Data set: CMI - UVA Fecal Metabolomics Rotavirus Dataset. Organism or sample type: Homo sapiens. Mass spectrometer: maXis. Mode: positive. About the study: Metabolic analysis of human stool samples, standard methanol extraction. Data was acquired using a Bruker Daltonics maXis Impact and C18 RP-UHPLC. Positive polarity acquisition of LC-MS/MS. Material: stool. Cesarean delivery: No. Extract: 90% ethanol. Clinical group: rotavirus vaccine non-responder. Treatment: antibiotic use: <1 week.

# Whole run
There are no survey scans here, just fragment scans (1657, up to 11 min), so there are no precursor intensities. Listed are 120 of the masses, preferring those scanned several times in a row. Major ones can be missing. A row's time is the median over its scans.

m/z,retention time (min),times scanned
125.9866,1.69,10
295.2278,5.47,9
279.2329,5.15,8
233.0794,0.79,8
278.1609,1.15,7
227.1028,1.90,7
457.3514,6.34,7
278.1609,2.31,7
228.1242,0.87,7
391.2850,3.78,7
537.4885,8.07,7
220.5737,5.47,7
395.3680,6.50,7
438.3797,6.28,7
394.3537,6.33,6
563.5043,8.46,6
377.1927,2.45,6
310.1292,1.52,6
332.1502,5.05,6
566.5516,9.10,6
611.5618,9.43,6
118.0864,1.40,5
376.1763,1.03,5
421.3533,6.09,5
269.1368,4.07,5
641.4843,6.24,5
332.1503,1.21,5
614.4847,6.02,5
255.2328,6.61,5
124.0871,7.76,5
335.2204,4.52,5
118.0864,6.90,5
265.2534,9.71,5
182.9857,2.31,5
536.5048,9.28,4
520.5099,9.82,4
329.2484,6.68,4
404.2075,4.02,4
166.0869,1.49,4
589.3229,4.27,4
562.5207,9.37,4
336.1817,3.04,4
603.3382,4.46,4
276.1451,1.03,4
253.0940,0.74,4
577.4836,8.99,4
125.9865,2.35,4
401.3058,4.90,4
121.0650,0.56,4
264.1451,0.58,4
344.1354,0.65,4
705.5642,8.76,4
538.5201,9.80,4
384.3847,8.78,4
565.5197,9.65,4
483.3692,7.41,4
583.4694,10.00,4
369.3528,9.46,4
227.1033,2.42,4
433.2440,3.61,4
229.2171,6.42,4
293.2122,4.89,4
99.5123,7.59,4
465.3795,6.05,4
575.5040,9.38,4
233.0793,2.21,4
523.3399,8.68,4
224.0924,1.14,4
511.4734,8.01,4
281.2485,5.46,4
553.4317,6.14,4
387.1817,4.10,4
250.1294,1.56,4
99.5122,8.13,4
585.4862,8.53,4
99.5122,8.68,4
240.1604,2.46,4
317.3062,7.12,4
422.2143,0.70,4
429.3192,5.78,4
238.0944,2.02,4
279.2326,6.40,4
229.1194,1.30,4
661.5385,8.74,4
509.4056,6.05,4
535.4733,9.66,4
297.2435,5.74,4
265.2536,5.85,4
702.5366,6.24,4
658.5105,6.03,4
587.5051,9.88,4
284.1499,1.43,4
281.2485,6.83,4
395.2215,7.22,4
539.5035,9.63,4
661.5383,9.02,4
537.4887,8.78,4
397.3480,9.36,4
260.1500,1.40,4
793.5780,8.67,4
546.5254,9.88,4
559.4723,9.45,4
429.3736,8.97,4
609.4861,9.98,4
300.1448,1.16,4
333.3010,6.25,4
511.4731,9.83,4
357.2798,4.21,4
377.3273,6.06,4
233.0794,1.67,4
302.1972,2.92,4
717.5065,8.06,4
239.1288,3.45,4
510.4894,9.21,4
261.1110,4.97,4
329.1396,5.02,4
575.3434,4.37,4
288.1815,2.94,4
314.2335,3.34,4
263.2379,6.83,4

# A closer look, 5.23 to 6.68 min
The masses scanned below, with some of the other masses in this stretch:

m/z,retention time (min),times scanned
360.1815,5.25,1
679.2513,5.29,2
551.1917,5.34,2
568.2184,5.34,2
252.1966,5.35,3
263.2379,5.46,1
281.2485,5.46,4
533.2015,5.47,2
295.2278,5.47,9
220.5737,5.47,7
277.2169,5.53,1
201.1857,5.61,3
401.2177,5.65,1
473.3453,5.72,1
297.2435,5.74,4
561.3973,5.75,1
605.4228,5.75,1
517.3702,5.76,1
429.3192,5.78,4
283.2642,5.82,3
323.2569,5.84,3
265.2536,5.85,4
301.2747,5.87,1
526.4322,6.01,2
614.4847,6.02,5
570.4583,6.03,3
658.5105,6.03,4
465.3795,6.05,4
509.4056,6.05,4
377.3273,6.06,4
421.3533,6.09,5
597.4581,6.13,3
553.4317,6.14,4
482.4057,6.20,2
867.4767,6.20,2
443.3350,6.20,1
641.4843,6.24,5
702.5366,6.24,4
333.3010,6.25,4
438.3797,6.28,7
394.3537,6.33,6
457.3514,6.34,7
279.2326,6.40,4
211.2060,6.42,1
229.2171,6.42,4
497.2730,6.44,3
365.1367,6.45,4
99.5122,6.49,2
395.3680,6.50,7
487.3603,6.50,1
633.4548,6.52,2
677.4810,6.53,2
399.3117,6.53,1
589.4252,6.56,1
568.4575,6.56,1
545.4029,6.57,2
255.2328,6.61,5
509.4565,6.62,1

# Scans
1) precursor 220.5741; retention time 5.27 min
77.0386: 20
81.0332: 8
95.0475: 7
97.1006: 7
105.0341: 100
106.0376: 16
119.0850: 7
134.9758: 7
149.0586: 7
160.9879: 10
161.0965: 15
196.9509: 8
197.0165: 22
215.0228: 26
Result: No formula scored well. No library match.

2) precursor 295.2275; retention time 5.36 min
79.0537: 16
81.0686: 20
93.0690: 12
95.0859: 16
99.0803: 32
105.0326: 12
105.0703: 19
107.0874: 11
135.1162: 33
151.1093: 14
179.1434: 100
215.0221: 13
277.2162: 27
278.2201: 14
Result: Composition C18H31O3+; not identified further. A better scan would help confirm this. (p = 0.98).
Peaks: 79.0537 C6H7+; 95.0859 C7H11+; 99.0803 C6H11O+; 105.0703 C8H9+; 135.1162 C10H15+; 179.1434 C12H19O+; 277.2162 C18H29O2+ (loss of H2O)

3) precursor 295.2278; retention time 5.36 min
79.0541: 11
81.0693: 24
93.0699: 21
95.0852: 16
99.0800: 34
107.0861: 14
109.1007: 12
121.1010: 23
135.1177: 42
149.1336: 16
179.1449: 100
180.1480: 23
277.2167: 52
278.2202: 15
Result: A weak lead: FA 18:3;O, C18H30O3, [M+H]+. (p = 0.51).
Peaks: 79.0541 C6H7+; 81.0693 C6H9+; 93.0699 C7H9+; 95.0852 C7H11+; 99.0800 C6H11O+; 107.0861 C8H11+; 109.1007 C8H13+; 121.1010 C9H13+; 135.1177 C10H15+; 149.1336 C11H17+; 277.2167 C18H29O2+ (loss of H2O)

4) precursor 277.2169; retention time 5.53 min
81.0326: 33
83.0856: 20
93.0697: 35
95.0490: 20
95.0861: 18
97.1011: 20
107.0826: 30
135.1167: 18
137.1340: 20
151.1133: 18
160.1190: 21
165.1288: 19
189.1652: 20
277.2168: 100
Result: Composition C18H29O2+; not identified further.

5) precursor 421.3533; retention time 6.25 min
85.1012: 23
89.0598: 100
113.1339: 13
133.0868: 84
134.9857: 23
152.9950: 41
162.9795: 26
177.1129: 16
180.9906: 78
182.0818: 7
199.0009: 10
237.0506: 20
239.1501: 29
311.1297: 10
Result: Likely formula C23H48O6 ([M+H]+, ion C23H49O6+). (p = 0.91).
Possible structures for C23H48O6 [M+H]+ (probability): 0.26 2-[2-[2-[2-(2-tridecoxyethoxy)ethoxy]ethoxy]ethoxy]ethanol, CCCCCCCCCCCCCOCCOCCOCCOCCOCCO; 0.74 other
Peaks: 85.1012 C6H13+; 239.1501 C10H23O6+

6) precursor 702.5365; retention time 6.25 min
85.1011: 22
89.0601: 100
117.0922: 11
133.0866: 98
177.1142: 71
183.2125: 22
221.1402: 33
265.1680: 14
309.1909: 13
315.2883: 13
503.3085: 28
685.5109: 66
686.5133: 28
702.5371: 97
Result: Composition C35H76NO12+; not identified further. (p = 0.98).
Peaks: 85.1011 C6H13+; 89.0601 C4H9O2+; 117.0922 C6H13O2+; 133.0866 C6H13O3+; 177.1142 C11H15NO+•; 265.1680 C15H23NO3+•; 309.1909 C14H29O7+; 503.3085 C22H47O12+; 685.5109 C35H73O12+ (loss of NH3); 702.5371 C35H76NO12+ (precursor)

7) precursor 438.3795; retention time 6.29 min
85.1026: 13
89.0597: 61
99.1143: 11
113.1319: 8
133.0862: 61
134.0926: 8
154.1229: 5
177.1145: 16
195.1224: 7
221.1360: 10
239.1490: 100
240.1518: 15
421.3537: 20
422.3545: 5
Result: Likely formula C23H48O6 ([M+NH4]+, ion C23H52NO6+). (p = 0.96).
Peaks: 113.1319 C8H17+; 154.1229 C9H16NO+; 195.1224 C8H19O5+; 239.1490 C10H23O6+; 421.3537 C23H49O6+ (loss of NH3)

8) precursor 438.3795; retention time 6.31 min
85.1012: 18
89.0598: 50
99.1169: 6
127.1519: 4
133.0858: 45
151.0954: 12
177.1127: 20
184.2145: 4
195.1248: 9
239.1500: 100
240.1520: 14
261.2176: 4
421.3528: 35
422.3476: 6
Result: Likely formula C23H48O6 ([M+NH4]+, ion C23H52NO6+). (p = 0.95). Class: Organooxygen compounds.
Peaks: 85.1012 C6H13+; 99.1169 C7H15+; 239.1500 C10H23O6+; 421.3528 C23H49O6+ (loss of NH3); 422.3476 C22H48NO6+ (loss of CH4)

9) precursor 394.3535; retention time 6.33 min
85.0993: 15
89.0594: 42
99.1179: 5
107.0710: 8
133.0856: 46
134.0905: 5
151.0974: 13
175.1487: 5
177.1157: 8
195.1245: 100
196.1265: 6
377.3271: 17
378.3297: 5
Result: Likely formula C21H44O5 ([M+NH4]+, ion C21H48NO5+). (p = 0.93). Class: Organooxygen compounds.
Peaks: 99.1179 C7H15+; 107.0710 C4H11O3+; 151.0974 C6H15O4+; 175.1487 C13H19+; 377.3271 C21H45O5+ (loss of NH3)

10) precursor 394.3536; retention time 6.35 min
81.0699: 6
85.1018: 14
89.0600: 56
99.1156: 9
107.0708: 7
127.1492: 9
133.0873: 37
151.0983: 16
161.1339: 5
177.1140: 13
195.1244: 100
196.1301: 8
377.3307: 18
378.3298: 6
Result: Composition C21H48NO5+; not identified further. A better scan would help confirm this.

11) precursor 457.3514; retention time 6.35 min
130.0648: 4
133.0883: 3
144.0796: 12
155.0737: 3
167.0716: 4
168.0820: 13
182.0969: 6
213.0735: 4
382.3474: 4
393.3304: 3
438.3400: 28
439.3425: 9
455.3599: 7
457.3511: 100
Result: Low-mass fragments fit 130.0648 C9H8N+. Possible markers: 130.0648 (indole methylene). No formula scored well. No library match.

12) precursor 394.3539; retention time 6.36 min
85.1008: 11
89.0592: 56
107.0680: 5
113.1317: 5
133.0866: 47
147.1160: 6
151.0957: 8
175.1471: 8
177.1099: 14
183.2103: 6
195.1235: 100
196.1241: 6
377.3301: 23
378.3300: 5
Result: Likely formula C21H44O5 ([M+NH4]+, ion C21H48NO5+). (p = 0.93). Class: Organooxygen compounds.
Possible structures for C21H44O5 [M+NH4]+ (probability): 0.13 2-[2-[2-(2-tridecoxyethoxy)ethoxy]ethoxy]ethanol, CCCCCCCCCCCCCOCCOCCOCCOCCO; 0.06 2-[2-[2-(2-tridecan-7-yloxyethoxy)ethoxy]ethoxy]ethanol, CCCCCCC(CCCCCC)OCCOCCOCCOCCO; 0.04 CCCCCCCCCCCC(C)OCCOCCOCCOCCO (in silico); 0.77 other
Peaks: 85.1008 C6H13+; 113.1317 C8H17+; 183.2103 C13H27+; 195.1235 C8H19O5+

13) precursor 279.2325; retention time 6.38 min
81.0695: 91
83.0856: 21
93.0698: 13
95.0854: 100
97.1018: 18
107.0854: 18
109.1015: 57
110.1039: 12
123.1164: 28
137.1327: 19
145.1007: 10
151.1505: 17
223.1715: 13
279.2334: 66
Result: Composition C18H31O2+; not identified further. (p = 1.00).
Peaks: 81.0695 C6H9+; 83.0856 C6H11+; 93.0698 C7H9+; 95.0854 C7H11+; 97.1018 C7H13+; 107.0854 C8H11+; 109.1015 C8H13+; 123.1164 C9H15+; 137.1327 C10H17+; 145.1007 C11H13+; 279.2334 C18H31O2+ (precursor)

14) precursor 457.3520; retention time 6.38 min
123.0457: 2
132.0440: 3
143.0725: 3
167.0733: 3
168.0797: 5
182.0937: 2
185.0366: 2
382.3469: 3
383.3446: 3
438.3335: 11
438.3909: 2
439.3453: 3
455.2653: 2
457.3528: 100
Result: No formula scored well. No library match.

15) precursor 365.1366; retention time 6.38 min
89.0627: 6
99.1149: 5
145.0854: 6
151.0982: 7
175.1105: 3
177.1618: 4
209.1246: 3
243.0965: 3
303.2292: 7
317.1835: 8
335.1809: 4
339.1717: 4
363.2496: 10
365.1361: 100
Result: Tentative composition C20H22NaO5+. A better scan would help confirm this.

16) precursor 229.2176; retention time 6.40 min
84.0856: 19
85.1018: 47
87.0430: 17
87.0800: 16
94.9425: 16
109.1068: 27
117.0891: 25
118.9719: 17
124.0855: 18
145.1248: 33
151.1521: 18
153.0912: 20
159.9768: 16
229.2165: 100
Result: Composition C14H29O2+; not identified further. A better scan would help confirm this. Some main peaks are unassigned, so the spectrum may be mixed.

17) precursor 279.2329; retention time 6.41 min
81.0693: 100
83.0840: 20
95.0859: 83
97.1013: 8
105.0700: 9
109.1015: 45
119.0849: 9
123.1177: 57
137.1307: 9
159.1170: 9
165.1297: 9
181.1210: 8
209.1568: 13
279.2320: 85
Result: Likely the lipid FA 18:3 (C18H30O2, [M+H]+). (p = 0.81).
Peaks: 81.0693 C6H9+; 95.0859 C7H11+; 97.1013 C7H13+; 105.0700 C8H9+; 109.1015 C8H13+; 119.0849 C9H11+; 123.1177 C9H15+; 279.2320 C18H31O2+ (precursor)

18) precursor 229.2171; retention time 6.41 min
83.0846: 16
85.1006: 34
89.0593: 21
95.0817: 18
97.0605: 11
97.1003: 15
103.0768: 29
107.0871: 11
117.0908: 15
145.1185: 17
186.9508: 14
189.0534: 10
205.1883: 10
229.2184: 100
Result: Low-mass fragments fit 89.0593 C4H9O2+, 85.1006 C6H13+. Possible markers: 89.0593 (polyethylene glycol unit). No formula scored well. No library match.

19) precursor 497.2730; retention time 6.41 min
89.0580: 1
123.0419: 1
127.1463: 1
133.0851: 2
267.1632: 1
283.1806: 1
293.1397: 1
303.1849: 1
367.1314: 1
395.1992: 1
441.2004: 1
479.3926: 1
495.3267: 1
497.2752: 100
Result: Composition C24H42NaO9+; not identified further. This ion alone may not settle the call.

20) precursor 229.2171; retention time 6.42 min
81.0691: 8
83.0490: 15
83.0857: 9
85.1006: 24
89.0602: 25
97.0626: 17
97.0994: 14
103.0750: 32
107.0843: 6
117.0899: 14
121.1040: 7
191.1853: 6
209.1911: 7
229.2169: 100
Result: Composition C14H29O2+; not identified further. (p = 1.00). Class: Fatty Acyls.
Peaks: 81.0691 C6H9+; 83.0490 C5H7O+; 83.0857 C6H11+; 85.1006 C6H13+; 103.0750 C5H11O2+; 229.2169 C14H29O2+ (precursor)

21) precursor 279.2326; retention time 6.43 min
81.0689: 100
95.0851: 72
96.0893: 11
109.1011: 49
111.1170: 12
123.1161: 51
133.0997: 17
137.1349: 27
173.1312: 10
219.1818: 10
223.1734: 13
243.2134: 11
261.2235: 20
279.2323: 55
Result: Composition C18H31O2+; not identified further. A better scan would help confirm this.

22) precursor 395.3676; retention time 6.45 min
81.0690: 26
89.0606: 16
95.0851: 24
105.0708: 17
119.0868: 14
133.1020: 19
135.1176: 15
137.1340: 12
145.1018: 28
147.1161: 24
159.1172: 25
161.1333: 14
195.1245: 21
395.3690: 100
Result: Likely formula C29H50O2 ([M+H-2H2O]+, ion C29H47+).

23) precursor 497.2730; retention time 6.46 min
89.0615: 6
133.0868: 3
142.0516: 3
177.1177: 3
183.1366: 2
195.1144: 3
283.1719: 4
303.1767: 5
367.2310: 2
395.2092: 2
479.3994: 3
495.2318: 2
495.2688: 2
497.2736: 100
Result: Composition C24H42NaO9+; not identified further. This ion alone may not settle the call.

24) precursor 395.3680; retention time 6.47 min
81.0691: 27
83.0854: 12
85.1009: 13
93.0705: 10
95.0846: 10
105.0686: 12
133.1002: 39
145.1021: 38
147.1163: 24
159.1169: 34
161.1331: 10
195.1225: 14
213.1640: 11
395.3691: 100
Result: Tentative composition C29H47+. (p = 0.88). Class: Steroids and steroid derivatives.
Possible structures (probability): 0.19 Ikshusterol, CCC(CCC(C)C1CCC2C3C(O)C=C4CC(O)CCC4(C)C3CCC12C)C(C)C as [M+H-2H2O]+; 0.04 Stigmast-4-ene-3,6-diol, CCC(CCC(C)C1CCC2C3CC(O)C4=CC(O)CCC4(C)C3CCC12C)C(C)C as [M+H-2H2O]+; 0.04 CCC(CCC(C)C1CCC2C3C=CC4=CC=CCC4(C)C3CCC12C)C(C)C as [M+H]+; 0.73 other
Peaks: 81.0691 C6H9+; 83.0854 C6H11+; 85.1009 C6H13+; 93.0705 C7H9+; 145.1021 C11H13+; 147.1163 C11H15+; 159.1169 C12H15+; 161.1331 C12H17+; 213.1640 C16H21+; 395.3691 C29H47+ (precursor)

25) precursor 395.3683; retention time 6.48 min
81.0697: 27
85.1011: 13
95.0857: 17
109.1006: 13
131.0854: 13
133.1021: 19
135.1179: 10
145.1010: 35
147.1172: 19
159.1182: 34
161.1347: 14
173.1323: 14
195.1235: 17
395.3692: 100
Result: Tentative composition C29H47+. (p = 0.88). Class: Steroids and steroid derivatives.
Possible structures (probability): 0.19 Ikshusterol, CCC(CCC(C)C1CCC2C3C(O)C=C4CC(O)CCC4(C)C3CCC12C)C(C)C as [M+H-2H2O]+; 0.04 Stigmast-4-ene-3,6-diol, CCC(CCC(C)C1CCC2C3CC(O)C4=CC(O)CCC4(C)C3CCC12C)C(C)C as [M+H-2H2O]+; 0.04 CCC(CCC(C)C1CCC2C3C=CC4=CC=CCC4(C)C3CCC12C)C(C)C as [M+H]+; 0.73 other
Peaks: 81.0697 C6H9+; 85.1011 C6H13+; 95.0857 C7H11+; 109.1006 C8H13+; 131.0854 C10H11+; 133.1021 C10H13+; 135.1179 C10H15+; 145.1010 C11H13+; 147.1172 C11H15+; 173.1323 C13H17+; 395.3692 C29H47+ (precursor)

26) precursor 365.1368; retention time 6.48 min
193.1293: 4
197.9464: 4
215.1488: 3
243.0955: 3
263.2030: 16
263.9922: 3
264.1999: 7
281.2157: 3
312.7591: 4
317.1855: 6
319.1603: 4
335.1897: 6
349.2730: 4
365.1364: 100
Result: Tentative composition C20H22NaO5+. A better scan would help confirm this.

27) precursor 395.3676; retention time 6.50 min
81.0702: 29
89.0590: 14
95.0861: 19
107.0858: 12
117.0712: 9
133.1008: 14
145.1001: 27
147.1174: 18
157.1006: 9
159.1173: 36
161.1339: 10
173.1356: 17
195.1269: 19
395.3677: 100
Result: Composition C29H47+; not identified further. A better scan would help confirm this. (p = 0.91).
Peaks: 81.0702 C6H9+; 95.0861 C7H11+; 107.0858 C8H11+; 133.1008 C10H13+; 147.1174 C11H15+; 157.1006 C12H13+; 159.1173 C12H15+; 395.3677 C29H47+ (precursor)

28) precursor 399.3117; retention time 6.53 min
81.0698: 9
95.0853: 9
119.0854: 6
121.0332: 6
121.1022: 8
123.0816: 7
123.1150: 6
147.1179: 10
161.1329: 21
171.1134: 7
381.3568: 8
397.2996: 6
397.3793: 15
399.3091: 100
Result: Low-mass fragments fit 171.1134 C8H15N2O2+, 161.1329 C12H17+, 147.1179 C11H15+, 119.0854 C9H11+, 95.0853 C7H11+, 81.0698 C6H9+. No formula scored well. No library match.

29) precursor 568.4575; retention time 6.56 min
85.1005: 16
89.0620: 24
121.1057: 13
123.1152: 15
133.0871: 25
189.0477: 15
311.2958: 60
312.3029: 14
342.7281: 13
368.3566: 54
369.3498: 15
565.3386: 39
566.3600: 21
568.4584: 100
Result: No formula scored well. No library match.

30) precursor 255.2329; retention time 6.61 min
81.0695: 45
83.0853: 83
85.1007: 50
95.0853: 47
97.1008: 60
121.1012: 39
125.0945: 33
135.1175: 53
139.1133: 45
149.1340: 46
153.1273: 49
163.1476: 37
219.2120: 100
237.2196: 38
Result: Composition C16H31O2+; not identified further. (p = 1.00). Class: Fatty Acyls.
Peaks: 81.0695 C6H9+; 83.0853 C6H11+; 85.1007 C6H13+; 95.0853 C7H11+; 97.1008 C7H13+; 121.1012 C9H13+; 135.1175 C10H15+; 153.1273 C10H17O+; 219.2120 C16H27+ (loss of 2 H2O)

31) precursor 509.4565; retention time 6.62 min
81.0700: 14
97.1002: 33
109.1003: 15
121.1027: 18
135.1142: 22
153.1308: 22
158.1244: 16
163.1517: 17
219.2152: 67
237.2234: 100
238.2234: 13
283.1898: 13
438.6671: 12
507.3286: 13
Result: Tentative composition C32H61O4+. Some main peaks are unassigned, so the spectrum may be mixed.

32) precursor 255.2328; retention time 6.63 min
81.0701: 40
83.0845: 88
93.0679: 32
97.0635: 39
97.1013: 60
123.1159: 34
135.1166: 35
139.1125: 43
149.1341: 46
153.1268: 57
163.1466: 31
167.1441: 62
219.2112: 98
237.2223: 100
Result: Composition C16H31O2+; not identified further. (p = 1.00).
Peaks: 81.0701 C6H9+; 97.1013 C7H13+; 135.1166 C10H15+; 139.1125 C9H15O+; 153.1268 C10H17O+; 167.1441 C11H19O+ (loss of C5H12O); 219.2112 C16H27+ (loss of 2 H2O); 237.2223 C16H29O+ (loss of H2O)

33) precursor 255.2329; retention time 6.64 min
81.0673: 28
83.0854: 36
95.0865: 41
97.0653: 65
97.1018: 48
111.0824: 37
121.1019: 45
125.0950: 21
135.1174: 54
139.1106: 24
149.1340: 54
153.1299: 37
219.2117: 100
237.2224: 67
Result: Composition C16H31O2+; not identified further. (p = 1.00).
Peaks: 83.0854 C6H11+; 95.0865 C7H11+; 97.0653 C6H9O+; 97.1018 C7H13+; 121.1019 C9H13+; 135.1174 C10H15+; 219.2117 C16H27+ (loss of 2 H2O); 237.2224 C16H29O+ (loss of H2O)

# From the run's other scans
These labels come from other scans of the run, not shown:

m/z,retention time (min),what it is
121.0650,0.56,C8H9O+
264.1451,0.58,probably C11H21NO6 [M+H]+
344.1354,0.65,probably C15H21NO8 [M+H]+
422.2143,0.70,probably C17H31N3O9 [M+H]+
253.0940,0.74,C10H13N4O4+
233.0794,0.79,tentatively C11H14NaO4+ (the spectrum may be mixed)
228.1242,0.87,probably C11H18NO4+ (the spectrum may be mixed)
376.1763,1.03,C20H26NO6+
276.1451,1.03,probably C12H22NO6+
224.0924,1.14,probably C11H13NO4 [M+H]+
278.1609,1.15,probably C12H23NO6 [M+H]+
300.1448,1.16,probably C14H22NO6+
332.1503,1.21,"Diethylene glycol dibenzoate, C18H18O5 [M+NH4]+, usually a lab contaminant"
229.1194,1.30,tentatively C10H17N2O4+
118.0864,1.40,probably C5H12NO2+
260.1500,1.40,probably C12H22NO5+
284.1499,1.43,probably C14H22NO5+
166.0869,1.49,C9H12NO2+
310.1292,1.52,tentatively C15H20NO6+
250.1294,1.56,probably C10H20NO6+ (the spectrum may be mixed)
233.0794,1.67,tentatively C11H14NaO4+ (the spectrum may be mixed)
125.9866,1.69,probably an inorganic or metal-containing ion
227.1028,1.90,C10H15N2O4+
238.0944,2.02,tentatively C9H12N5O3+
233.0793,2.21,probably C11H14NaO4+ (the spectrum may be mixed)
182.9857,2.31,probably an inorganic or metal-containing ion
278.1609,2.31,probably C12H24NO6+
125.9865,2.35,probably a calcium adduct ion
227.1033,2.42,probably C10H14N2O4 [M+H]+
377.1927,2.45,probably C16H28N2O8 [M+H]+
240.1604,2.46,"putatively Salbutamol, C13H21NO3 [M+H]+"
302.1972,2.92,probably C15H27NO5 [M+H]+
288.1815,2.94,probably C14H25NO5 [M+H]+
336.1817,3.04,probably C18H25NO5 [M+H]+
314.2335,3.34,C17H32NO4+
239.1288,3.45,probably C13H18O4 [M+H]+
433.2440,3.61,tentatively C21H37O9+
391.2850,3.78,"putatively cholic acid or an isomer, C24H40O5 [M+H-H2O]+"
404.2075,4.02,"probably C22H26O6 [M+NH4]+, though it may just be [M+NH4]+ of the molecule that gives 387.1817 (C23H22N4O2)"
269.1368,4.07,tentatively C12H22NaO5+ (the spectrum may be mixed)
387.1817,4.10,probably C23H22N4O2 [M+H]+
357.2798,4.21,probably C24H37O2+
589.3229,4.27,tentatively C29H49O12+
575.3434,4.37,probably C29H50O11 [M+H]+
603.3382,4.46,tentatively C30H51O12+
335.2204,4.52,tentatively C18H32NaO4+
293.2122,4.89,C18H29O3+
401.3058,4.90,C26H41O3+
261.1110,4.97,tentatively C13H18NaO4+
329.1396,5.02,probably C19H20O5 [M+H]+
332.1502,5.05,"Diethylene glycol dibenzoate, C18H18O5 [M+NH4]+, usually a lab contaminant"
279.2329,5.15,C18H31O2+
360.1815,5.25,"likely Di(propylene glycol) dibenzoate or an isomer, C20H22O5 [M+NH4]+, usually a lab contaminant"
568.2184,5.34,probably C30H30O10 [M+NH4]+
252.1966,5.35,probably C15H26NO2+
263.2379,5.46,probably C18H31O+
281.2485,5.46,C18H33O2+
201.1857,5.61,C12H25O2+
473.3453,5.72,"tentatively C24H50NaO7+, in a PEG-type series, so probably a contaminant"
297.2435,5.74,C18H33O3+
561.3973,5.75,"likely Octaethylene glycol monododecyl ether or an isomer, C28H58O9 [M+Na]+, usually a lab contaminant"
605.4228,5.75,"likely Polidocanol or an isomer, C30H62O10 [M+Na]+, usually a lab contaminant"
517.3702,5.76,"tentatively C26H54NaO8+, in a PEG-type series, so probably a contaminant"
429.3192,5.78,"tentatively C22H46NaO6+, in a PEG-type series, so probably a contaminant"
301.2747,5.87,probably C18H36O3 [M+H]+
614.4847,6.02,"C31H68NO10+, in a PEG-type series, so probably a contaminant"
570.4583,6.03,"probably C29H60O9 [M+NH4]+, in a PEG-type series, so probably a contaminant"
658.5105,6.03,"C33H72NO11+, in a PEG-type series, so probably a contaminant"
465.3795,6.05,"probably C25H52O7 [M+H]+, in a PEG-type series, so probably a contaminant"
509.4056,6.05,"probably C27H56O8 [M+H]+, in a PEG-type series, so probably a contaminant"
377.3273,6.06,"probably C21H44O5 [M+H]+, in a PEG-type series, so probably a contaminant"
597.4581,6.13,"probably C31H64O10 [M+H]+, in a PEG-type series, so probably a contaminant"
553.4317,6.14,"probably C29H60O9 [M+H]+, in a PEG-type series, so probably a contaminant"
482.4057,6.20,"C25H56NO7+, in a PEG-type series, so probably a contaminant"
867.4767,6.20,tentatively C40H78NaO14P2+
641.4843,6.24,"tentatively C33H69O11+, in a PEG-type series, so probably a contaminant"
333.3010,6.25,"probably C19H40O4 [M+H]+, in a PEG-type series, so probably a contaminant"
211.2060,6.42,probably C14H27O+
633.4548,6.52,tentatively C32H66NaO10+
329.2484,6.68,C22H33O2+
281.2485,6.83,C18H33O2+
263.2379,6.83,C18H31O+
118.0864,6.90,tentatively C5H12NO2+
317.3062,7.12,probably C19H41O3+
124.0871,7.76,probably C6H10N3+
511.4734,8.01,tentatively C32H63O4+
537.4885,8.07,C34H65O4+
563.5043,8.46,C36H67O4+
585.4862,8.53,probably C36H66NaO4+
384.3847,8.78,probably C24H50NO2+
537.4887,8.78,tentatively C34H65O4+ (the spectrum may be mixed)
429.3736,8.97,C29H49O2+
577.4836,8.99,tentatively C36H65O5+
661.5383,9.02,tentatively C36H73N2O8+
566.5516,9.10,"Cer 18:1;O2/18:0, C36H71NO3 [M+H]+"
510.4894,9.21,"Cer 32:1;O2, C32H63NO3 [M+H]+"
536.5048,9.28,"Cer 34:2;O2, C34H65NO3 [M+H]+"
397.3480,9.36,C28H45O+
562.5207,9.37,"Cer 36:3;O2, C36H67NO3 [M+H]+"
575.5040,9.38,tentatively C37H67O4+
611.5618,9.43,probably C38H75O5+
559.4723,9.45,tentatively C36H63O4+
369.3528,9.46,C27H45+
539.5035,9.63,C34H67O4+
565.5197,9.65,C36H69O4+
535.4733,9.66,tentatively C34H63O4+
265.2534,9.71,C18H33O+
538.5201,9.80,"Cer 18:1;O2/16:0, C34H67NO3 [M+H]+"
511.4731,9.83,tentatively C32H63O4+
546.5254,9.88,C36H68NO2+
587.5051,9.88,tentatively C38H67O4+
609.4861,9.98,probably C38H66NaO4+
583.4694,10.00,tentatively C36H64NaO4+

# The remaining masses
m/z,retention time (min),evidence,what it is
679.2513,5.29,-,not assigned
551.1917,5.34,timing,probably [M+H]+ of the molecule that gives 568.2184 (C30H30O10)
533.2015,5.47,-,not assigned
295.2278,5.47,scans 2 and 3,"tentatively FA 18:3;O, C18H30O3 [M+H]+"
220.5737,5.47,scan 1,not assigned
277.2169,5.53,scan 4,probably C18H29O2+
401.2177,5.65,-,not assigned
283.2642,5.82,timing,probably [M+H-H2O]+ of the molecule that gives 301.2747 (C18H36O3)
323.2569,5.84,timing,probably [M+Na]+ of the molecule that gives 301.2747 (C18H36O3)
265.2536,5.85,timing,probably [M+H-2H2O]+ of the molecule that gives 301.2747 (C18H36O3)
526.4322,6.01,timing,"probably [M+NH4]+ of the molecule that gives 509.4056 (C27H56O8), in a PEG-type series, so probably a contaminant"
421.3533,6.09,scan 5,"probably C23H48O6 [M+H]+, in a PEG-type series, so probably a contaminant"
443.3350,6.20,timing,"probably [M+Na]+ of the molecule that gives 438.3797 (C23H48O6), in a PEG-type series, so probably a contaminant"
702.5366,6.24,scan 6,"C35H76NO12+, in a PEG-type series, so probably a contaminant"
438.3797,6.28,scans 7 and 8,"probably C23H48O6 [M+NH4]+, in a PEG-type series, so probably a contaminant"
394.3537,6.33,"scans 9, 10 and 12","probably C21H44O5 [M+NH4]+, in a PEG-type series, so probably a contaminant"
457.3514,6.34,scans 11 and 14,not assigned
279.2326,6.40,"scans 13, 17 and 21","likely FA 18:3, C18H30O2 [M+H]+"
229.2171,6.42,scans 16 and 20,probably C14H29O2+ (the spectrum may be mixed)
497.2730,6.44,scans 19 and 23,probably C24H42NaO9+
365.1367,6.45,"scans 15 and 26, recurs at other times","tentatively C20H22NaO5+ (perhaps background, or a peak's tail)"
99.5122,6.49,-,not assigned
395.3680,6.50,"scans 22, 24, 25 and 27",probably C29H50O2 [M+H-2H2O]+
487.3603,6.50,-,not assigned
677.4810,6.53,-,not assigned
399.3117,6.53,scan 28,not assigned
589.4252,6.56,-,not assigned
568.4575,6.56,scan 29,not assigned
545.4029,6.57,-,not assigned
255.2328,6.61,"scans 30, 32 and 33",C16H31O2+
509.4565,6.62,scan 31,tentatively C32H61O4+ (the spectrum may be mixed)
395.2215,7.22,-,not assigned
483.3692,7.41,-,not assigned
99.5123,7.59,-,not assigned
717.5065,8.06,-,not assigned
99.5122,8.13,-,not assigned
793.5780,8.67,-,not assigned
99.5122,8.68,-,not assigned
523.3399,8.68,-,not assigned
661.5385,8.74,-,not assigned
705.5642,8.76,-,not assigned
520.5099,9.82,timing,probably [M+H-H2O]+ of the molecule that gives 538.5201 (Cer 18:1;O2/16:0)

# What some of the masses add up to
- At 5.34 min, 2 masses probably come from one molecule, C30H30O10: 568.2184 [M+NH4]+ and 551.1917 [M+H]+.
- At 5.87 min, 4 masses probably come from one molecule, C18H36O3: 301.2747 [M+H]+, 323.2569 [M+Na]+, 283.2642 [M+H-H2O]+ and 265.2536 [M+H-2H2O]+.
- At 6.05 min, 2 masses probably come from one molecule, C27H56O8, in a PEG-type series, so probably a contaminant: 509.4056 [M+H]+ and 526.4322 [M+NH4]+.
- At 6.28 min, 2 masses probably come from one molecule, C23H48O6, in a PEG-type series, so probably a contaminant: 438.3797 [M+NH4]+ and 443.3350 [M+Na]+.
- At 9.80 min, 2 masses probably come from one molecule, Cer 18:1;O2/16:0 (C34H67NO3): 538.5201 [M+H]+ and 520.5099 [M+H-H2O]+.